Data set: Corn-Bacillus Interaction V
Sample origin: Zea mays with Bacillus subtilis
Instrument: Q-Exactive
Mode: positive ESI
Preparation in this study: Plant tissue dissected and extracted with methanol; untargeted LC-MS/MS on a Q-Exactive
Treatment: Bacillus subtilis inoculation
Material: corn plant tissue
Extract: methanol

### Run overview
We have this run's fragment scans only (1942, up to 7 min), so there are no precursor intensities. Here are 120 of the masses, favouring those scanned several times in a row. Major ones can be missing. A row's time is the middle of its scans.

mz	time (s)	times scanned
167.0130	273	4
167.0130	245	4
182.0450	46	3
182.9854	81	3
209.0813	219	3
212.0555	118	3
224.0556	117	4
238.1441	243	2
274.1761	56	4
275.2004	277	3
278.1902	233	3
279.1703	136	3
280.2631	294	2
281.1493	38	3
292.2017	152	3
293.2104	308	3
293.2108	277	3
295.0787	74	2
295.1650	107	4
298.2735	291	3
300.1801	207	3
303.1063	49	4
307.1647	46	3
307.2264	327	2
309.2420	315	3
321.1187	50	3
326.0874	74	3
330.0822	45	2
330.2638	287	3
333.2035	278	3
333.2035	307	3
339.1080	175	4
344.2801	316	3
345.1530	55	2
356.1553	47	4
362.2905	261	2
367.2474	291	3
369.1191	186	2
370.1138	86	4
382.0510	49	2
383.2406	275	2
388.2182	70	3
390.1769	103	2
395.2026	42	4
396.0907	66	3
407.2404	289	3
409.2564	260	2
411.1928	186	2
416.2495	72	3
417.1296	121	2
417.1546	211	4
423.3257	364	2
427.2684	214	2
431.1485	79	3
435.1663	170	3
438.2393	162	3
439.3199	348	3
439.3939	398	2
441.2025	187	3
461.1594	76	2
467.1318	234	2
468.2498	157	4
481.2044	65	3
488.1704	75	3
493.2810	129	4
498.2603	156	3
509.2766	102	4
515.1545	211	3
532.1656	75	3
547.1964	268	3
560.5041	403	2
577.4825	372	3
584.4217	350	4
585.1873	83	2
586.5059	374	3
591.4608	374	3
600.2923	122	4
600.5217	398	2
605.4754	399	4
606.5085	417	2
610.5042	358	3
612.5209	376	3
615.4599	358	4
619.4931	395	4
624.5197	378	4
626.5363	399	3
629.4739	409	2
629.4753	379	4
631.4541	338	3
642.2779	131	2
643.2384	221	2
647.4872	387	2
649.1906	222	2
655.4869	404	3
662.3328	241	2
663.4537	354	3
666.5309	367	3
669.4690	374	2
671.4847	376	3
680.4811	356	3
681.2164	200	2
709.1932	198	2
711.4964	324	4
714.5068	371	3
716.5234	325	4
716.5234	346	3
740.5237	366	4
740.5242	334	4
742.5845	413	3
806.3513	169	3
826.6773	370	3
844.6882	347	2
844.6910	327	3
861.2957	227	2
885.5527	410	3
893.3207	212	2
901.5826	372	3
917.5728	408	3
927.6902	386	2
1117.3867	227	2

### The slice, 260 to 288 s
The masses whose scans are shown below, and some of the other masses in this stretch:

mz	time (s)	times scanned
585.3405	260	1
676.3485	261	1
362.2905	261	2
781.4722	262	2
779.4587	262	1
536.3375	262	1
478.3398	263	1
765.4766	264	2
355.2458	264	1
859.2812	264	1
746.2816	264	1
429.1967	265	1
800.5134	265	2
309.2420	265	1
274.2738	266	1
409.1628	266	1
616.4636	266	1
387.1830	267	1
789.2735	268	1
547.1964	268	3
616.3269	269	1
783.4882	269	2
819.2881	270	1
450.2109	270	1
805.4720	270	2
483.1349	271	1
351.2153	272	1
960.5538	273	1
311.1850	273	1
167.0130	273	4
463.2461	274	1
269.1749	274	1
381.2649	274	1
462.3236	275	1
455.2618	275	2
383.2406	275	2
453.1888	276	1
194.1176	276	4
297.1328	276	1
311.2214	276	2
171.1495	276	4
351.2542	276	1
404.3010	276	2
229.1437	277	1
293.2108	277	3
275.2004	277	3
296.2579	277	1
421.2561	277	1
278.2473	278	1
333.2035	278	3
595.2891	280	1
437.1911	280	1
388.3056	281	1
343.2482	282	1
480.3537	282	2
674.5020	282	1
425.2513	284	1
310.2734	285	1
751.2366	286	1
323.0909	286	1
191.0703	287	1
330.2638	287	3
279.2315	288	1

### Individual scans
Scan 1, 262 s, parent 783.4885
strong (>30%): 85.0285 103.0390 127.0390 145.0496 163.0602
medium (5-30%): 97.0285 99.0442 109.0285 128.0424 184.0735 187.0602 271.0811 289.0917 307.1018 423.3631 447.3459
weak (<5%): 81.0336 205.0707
Tentative composition C42H71O13+. Another ion of the same compound would help confirm this.
Peak assignments: 447.3459 C28H47O4+; 423.3631 C30H47O+; 307.1018 C12H19O9+; 289.0917 C12H17O8+; 271.0811 C12H15O7+; 205.0707 C8H13O6+; 187.0602 C8H11O5+; 163.0602 C6H11O5+; 145.0496 C6H9O4+; 127.0390 C6H7O3+; 109.0285 C6H5O2+; 103.0390 C4H7O3+; 99.0442 C5H7O2+; 97.0285 C5H5O2+; 85.0285 C4H5O2+; 81.0336 C5H5O+

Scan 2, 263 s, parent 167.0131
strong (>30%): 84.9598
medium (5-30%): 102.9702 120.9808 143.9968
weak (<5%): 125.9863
Likely inorganic or metal-containing ion.

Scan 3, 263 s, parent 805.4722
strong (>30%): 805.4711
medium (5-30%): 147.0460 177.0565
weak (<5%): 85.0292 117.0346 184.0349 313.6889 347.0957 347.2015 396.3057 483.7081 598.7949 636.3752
Composition C42H70NaO13+; not identified further. Another ion of the same compound would help confirm this.

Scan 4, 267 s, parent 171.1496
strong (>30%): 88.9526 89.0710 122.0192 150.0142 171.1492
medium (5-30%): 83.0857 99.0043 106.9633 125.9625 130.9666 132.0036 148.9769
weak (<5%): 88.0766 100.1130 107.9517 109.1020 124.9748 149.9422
Tentative composition C9H19N2O+. This spectrum alone may not be enough to confirm it.

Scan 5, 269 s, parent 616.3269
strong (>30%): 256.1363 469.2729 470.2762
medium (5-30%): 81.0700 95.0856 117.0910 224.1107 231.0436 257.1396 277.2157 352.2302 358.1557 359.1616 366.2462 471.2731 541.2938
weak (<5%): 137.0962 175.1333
Neutral losses: C2H5NO2 to 541.2938. By mass alone: 95.0856 C7H11+, 81.0700 C6H9+.

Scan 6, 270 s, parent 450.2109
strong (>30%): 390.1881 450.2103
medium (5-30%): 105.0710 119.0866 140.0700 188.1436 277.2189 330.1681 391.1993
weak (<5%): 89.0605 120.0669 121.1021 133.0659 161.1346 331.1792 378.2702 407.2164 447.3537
Neutral losses: C2H4O2 to 390.1881. By mass alone: 121.1021 C9H13+, 89.0605 C4H9O2+.

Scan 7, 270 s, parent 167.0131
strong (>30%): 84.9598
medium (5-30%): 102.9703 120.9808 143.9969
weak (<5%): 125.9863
Likely inorganic or metal-containing ion.

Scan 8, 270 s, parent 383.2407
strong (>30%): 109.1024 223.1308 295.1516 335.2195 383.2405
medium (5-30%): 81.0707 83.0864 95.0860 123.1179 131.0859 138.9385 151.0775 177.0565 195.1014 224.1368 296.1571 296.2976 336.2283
Likely formula C19H36O6 ([M+Na]+, ion C19H36NaO6+). Another ion of the same compound would help confirm this.
Peak assignments: 383.2405 C19H36NaO6+ precursor; 335.2195 C18H32NaO4+ (CH4O2 lost); 295.1516 C14H24NaO5+ (C5H12O lost); 223.1308 C11H20NaO3+; 195.1014 C11H15O3+; 131.0859 C10H11+; 123.1179 C9H15+; 95.0860 C7H11+; 83.0864 C6H11+; 81.0707 C6H9+

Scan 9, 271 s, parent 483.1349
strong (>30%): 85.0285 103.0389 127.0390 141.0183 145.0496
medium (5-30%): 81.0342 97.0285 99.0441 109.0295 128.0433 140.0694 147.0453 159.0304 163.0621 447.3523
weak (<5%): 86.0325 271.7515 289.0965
Tentative composition C18H27O15+.
Peak assignments: 145.0496 C6H9O4+; 141.0183 C6H5O4+; 127.0390 C6H7O3+; 109.0295 C6H5O2+; 103.0389 C4H7O3+; 99.0441 C5H7O2+; 97.0285 C5H5O2+; 85.0285 C4H5O2+; 81.0342 C5H5O+

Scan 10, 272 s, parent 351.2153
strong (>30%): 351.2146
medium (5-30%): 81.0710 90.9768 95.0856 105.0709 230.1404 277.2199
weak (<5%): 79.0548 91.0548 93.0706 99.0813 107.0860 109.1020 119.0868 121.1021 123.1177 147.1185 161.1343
Tentative composition C20H31O5+. Another ion of the same compound would help confirm this.

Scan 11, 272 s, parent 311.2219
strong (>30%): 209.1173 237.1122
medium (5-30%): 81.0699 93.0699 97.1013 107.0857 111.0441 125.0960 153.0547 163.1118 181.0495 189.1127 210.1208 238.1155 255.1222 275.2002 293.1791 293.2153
Composition C18H31O4+; not identified further.

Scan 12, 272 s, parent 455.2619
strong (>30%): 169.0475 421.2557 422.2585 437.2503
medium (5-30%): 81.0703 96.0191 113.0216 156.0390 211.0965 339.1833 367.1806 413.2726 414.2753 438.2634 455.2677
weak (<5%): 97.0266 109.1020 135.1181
Tentative composition C22H40NaO8+.

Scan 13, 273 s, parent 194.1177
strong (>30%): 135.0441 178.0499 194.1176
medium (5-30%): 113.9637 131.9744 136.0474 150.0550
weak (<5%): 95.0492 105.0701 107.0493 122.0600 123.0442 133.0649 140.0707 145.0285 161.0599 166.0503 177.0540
Likely formula C11H15NO2 ([M+H]+, ion C11H16NO2+).
Peak assignments: 194.1176 C11H16NO2+ precursor; 150.0550 C8H8NO2+ (C3H8 lost); 140.0707 C7H10NO2+ (C4H6 lost); 135.0441 C8H7O2+ (C3H9N lost); 122.0600 C7H8NO+ (C4H8O lost); 107.0493 C7H7O+ (C4H9NO lost)

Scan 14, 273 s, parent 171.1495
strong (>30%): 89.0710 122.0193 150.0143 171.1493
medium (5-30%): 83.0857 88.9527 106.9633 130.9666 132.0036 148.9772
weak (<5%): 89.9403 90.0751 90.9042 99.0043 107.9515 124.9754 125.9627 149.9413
Tentative composition C9H19N2O+. This spectrum alone may not be enough to confirm it.

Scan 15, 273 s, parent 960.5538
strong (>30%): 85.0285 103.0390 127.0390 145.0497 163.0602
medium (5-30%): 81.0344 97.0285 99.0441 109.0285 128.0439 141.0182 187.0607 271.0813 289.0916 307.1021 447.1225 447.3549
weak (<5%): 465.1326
Tentative composition C48H82NO18+.
Peak assignments: 465.1326 C29H21O6+; 447.1225 C29H19O5+; 307.1021 C12H19O9+; 289.0916 C12H17O8+; 271.0813 C12H15O7+; 187.0607 C8H11O5+; 163.0602 C6H11O5+; 145.0497 C6H9O4+; 141.0182 C6H5O4+; 127.0390 C6H7O3+; 109.0285 C6H5O2+; 103.0390 C4H7O3+; 99.0441 C5H7O2+; 97.0285 C5H5O2+; 85.0285 C4H5O2+; 81.0344 C5H5O+

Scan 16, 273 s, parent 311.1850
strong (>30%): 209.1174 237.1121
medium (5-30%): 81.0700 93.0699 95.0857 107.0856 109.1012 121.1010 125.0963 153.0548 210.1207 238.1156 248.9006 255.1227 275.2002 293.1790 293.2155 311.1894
Likely formula C17H26O5 ([M+H]+, ion C17H27O5+).
Peak assignments: 255.1227 C13H19O5+ (C4H8 lost); 237.1121 C13H17O4+ (C4H10O lost); 209.1174 C12H17O3+; 153.0548 C8H9O3+; 125.0963 C8H13O+; 121.1010 C9H13+; 109.1012 C8H13+; 107.0856 C8H11+; 95.0857 C7H11+; 93.0699 C7H9+; 81.0700 C6H9+

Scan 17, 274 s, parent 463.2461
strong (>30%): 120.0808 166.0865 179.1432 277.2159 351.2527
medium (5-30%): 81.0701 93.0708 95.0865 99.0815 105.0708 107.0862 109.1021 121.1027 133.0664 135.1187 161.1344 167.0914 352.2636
By mass alone: 120.0808 C8H10N+, 109.1021 C8H13+, 107.0862 C8H11+, 105.0708 C8H9+, 95.0865 C7H11+, 93.0708 C7H9+, 81.0701 C6H9+. Often a marker: 120.0808 (phenylalanine immonium); isomers are possible.

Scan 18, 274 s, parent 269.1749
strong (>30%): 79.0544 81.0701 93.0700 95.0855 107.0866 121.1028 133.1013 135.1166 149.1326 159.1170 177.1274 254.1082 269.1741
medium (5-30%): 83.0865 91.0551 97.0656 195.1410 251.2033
Composition C15H25O4+; not identified further.
Peak assignments: 269.1741 C15H25O4+ precursor; 177.1274 C12H17O+ (C3H8O3 lost); 159.1170 C12H15+; 149.1326 C11H17+; 135.1166 C10H15+; 133.1013 C10H13+; 107.0866 C8H11+; 97.0656 C6H9O+; 95.0855 C7H11+; 93.0700 C7H9+; 91.0551 C7H7+; 83.0865 C6H11+; 81.0701 C6H9+; 79.0544 C6H7+

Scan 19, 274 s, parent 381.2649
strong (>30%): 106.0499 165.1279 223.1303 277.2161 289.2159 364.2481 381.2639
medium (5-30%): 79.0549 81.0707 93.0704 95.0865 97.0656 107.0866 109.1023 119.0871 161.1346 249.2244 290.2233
Tentative composition C22H37O5+.
Peak assignments: 381.2639 C22H37O5+ precursor; 290.2233 C19H30O2+•; 289.2159 C19H29O2+ (C3H8O3 lost); 277.2161 C18H29O2+; 165.1279 C11H17O+; 107.0866 C8H11+; 97.0656 C6H9O+; 95.0865 C7H11+; 93.0704 C7H9+; 81.0707 C6H9+; 79.0549 C6H7+

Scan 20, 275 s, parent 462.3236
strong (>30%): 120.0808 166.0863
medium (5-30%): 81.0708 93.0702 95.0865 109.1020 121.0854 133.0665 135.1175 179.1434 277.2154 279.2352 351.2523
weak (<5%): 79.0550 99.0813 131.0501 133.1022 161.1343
By mass alone: 135.1175 C10H15+, 120.0808 C8H10N+, 109.1020 C8H13+, 95.0865 C7H11+, 93.0702 C7H9+, 81.0708 C6H9+. Often a marker: 120.0808 (phenylalanine immonium); isomers are possible.

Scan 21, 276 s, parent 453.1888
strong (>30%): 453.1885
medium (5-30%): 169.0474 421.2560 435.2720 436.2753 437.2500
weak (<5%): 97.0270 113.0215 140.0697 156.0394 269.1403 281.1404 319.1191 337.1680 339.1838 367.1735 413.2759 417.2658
Composition C24H30NaO7+; not identified further. Another ion of the same compound would help confirm this.

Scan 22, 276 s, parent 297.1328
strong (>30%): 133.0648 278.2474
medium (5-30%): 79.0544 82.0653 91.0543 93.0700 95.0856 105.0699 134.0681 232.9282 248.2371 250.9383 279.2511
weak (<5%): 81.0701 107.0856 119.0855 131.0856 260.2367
Tentative composition C15H21O6+.
Peak assignments: 133.0648 C9H9O+; 107.0856 C8H11+; 105.0699 C8H9+; 95.0856 C7H11+; 93.0700 C7H9+; 91.0543 C7H7+; 81.0701 C6H9+; 79.0544 C6H7+

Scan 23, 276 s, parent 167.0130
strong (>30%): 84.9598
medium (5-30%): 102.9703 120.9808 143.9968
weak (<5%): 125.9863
Likely inorganic or metal-containing ion.

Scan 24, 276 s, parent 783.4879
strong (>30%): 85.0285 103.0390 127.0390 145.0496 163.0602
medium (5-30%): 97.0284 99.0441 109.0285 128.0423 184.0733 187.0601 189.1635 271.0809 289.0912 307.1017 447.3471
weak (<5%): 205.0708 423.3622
Tentative composition C42H71O13+. Another ion of the same compound would help confirm this.
Peak assignments: 447.3471 C28H47O4+; 423.3622 C30H47O+; 307.1017 C12H19O9+; 289.0912 C12H17O8+; 271.0809 C12H15O7+; 205.0708 C8H13O6+; 189.1635 C14H21+; 187.0601 C8H11O5+; 163.0602 C6H11O5+; 145.0496 C6H9O4+; 127.0390 C6H7O3+; 109.0285 C6H5O2+; 103.0390 C4H7O3+; 99.0441 C5H7O2+; 97.0284 C5H5O2+; 85.0285 C4H5O2+

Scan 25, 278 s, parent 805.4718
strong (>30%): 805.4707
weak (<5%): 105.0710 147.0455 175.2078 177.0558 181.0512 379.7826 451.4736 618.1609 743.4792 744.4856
Tentative composition C42H70NaO13+. Another ion of the same compound would help confirm this.

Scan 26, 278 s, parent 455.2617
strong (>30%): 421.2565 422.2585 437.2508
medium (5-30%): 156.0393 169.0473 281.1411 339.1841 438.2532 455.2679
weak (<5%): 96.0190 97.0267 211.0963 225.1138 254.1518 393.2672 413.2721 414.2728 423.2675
Tentative composition C22H40NaO8+.

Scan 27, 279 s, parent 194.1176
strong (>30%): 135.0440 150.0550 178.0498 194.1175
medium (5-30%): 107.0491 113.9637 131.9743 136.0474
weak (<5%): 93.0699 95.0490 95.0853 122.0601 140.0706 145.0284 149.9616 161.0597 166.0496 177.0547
Likely formula C11H15NO2 ([M+H]+, ion C11H16NO2+).
Peak assignments: 194.1175 C11H16NO2+ precursor; 150.0550 C8H8NO2+ (C3H8 lost); 140.0706 C7H10NO2+ (C4H6 lost); 135.0440 C8H7O2+ (C3H9N lost); 122.0601 C7H8NO+ (C4H8O lost); 107.0491 C7H7O+ (C4H9NO lost)

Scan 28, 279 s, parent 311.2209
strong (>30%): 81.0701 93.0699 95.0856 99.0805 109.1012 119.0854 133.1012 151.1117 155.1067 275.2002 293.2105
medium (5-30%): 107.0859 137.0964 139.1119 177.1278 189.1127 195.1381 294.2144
Composition C18H31O4+; not identified further.
Peak assignments: 293.2105 C18H29O3+ (H2O lost); 275.2002 C18H27O2+ (2 H2O lost); 195.1381 C12H19O2+; 189.1127 C9H17O4+; 177.1278 C12H17O+; 155.1067 C9H15O2+; 151.1117 C10H15O+; 139.1119 C9H15O+; 137.0964 C9H13O+; 133.1012 C10H13+; 119.0854 C9H11+; 109.1012 C8H13+; 107.0859 C8H11+; 99.0805 C6H11O+; 95.0856 C7H11+; 93.0699 C7H9+; 81.0701 C6H9+

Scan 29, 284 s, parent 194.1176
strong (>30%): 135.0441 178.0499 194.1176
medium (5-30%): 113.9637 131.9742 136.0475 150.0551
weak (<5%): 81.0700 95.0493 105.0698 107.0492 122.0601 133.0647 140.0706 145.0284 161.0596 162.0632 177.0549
Likely formula C11H15NO2 ([M+H]+, ion C11H16NO2+).
Peak assignments: 194.1176 C11H16NO2+ precursor; 150.0551 C8H8NO2+ (C3H8 lost); 135.0441 C8H7O2+ (C3H9N lost); 133.0647 C9H9O+ (C2H7NO lost); 122.0601 C7H8NO+ (C4H8O lost); 107.0492 C7H7O+ (C4H9NO lost); 105.0698 C8H9+ (C3H7NO2 lost)

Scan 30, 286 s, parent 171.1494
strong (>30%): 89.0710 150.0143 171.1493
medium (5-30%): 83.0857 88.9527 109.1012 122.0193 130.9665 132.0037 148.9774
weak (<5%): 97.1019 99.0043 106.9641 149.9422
Likely formula C9H18N2O ([M+H]+, ion C9H19N2O+). A better scan would help confirm this.
Peak assignments: 171.1493 C9H19N2O+ precursor; 109.1012 C8H13+ (CH6N2O lost); 89.0710 C3H9N2O+ (C6H10 lost); 83.0857 C6H11+ (C3H8N2O lost)

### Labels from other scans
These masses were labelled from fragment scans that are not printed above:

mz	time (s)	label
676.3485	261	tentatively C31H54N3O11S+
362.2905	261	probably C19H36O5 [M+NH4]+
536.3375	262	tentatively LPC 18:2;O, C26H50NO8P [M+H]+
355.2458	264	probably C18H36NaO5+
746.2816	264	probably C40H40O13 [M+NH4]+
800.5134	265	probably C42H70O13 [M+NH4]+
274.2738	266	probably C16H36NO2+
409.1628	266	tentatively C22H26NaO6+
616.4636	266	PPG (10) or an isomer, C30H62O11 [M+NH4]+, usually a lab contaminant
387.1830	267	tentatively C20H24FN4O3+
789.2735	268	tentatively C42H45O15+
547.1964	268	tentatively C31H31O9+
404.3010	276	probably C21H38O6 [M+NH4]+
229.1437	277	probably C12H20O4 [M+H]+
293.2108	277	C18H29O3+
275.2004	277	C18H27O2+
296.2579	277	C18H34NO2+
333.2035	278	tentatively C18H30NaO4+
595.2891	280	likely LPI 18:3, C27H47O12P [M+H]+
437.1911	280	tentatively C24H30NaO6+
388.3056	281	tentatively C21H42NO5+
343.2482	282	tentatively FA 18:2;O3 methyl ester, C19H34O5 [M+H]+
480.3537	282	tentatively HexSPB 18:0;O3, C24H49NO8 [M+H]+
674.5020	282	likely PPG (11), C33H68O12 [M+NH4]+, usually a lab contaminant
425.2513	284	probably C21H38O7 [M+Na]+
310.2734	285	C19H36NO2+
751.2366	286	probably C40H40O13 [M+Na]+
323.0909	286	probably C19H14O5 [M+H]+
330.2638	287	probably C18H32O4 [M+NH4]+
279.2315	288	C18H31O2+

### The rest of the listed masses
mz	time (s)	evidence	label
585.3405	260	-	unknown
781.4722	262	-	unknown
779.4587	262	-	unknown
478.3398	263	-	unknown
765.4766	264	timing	probably [M+H-H2O]+ of the molecule that gives 800.5134 (C42H70O13)
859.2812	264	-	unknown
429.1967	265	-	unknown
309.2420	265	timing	probably [M+H-2H2O]+ of the molecule that gives 362.2905 (C19H36O5)
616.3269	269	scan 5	unknown
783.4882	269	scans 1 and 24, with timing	probably [M+H]+ of the molecule that gives 800.5134 (C42H70O13)
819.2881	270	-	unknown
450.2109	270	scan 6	unknown
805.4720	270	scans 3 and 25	probably C42H70NaO13+
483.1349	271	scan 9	tentatively C18H27O15+
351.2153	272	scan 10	tentatively C20H31O5+
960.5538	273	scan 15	tentatively C48H82NO18+
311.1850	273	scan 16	probably C17H26O5 [M+H]+
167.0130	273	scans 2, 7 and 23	probably an inorganic or metal-containing ion
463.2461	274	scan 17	unknown
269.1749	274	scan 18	C15H25O4+
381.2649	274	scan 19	tentatively C22H37O5+
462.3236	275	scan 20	unknown
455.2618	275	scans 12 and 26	tentatively C22H40NaO8+
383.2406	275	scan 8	probably C19H36O6 [M+Na]+
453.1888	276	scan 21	probably C24H30NaO7+
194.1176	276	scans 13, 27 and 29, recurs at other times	probably C11H15NO2 [M+H]+ (perhaps background, or a peak's tail)
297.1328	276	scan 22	tentatively C15H21O6+
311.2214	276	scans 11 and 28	probably C18H31O4+
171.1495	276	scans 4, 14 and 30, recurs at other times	probably C9H18N2O [M+H]+ (perhaps background, or a peak's tail)
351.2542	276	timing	probably [M+H-2H2O]+ of the molecule that gives 404.3010 (C21H38O6)
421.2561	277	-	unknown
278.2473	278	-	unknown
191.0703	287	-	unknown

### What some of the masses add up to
- At 261 s, 2 masses probably come from one molecule, C19H36O5: 362.2905 [M+NH4]+ and 309.2420 [M+H-2H2O]+.
- At 265 s, 3 masses probably come from one molecule, C42H70O13: 800.5134 [M+NH4]+, 783.4882 [M+H]+ and 765.4766 [M+H-H2O]+.
- At 276 s, 2 masses probably come from one molecule, C21H38O6: 404.3010 [M+NH4]+ and 351.2542 [M+H-2H2O]+.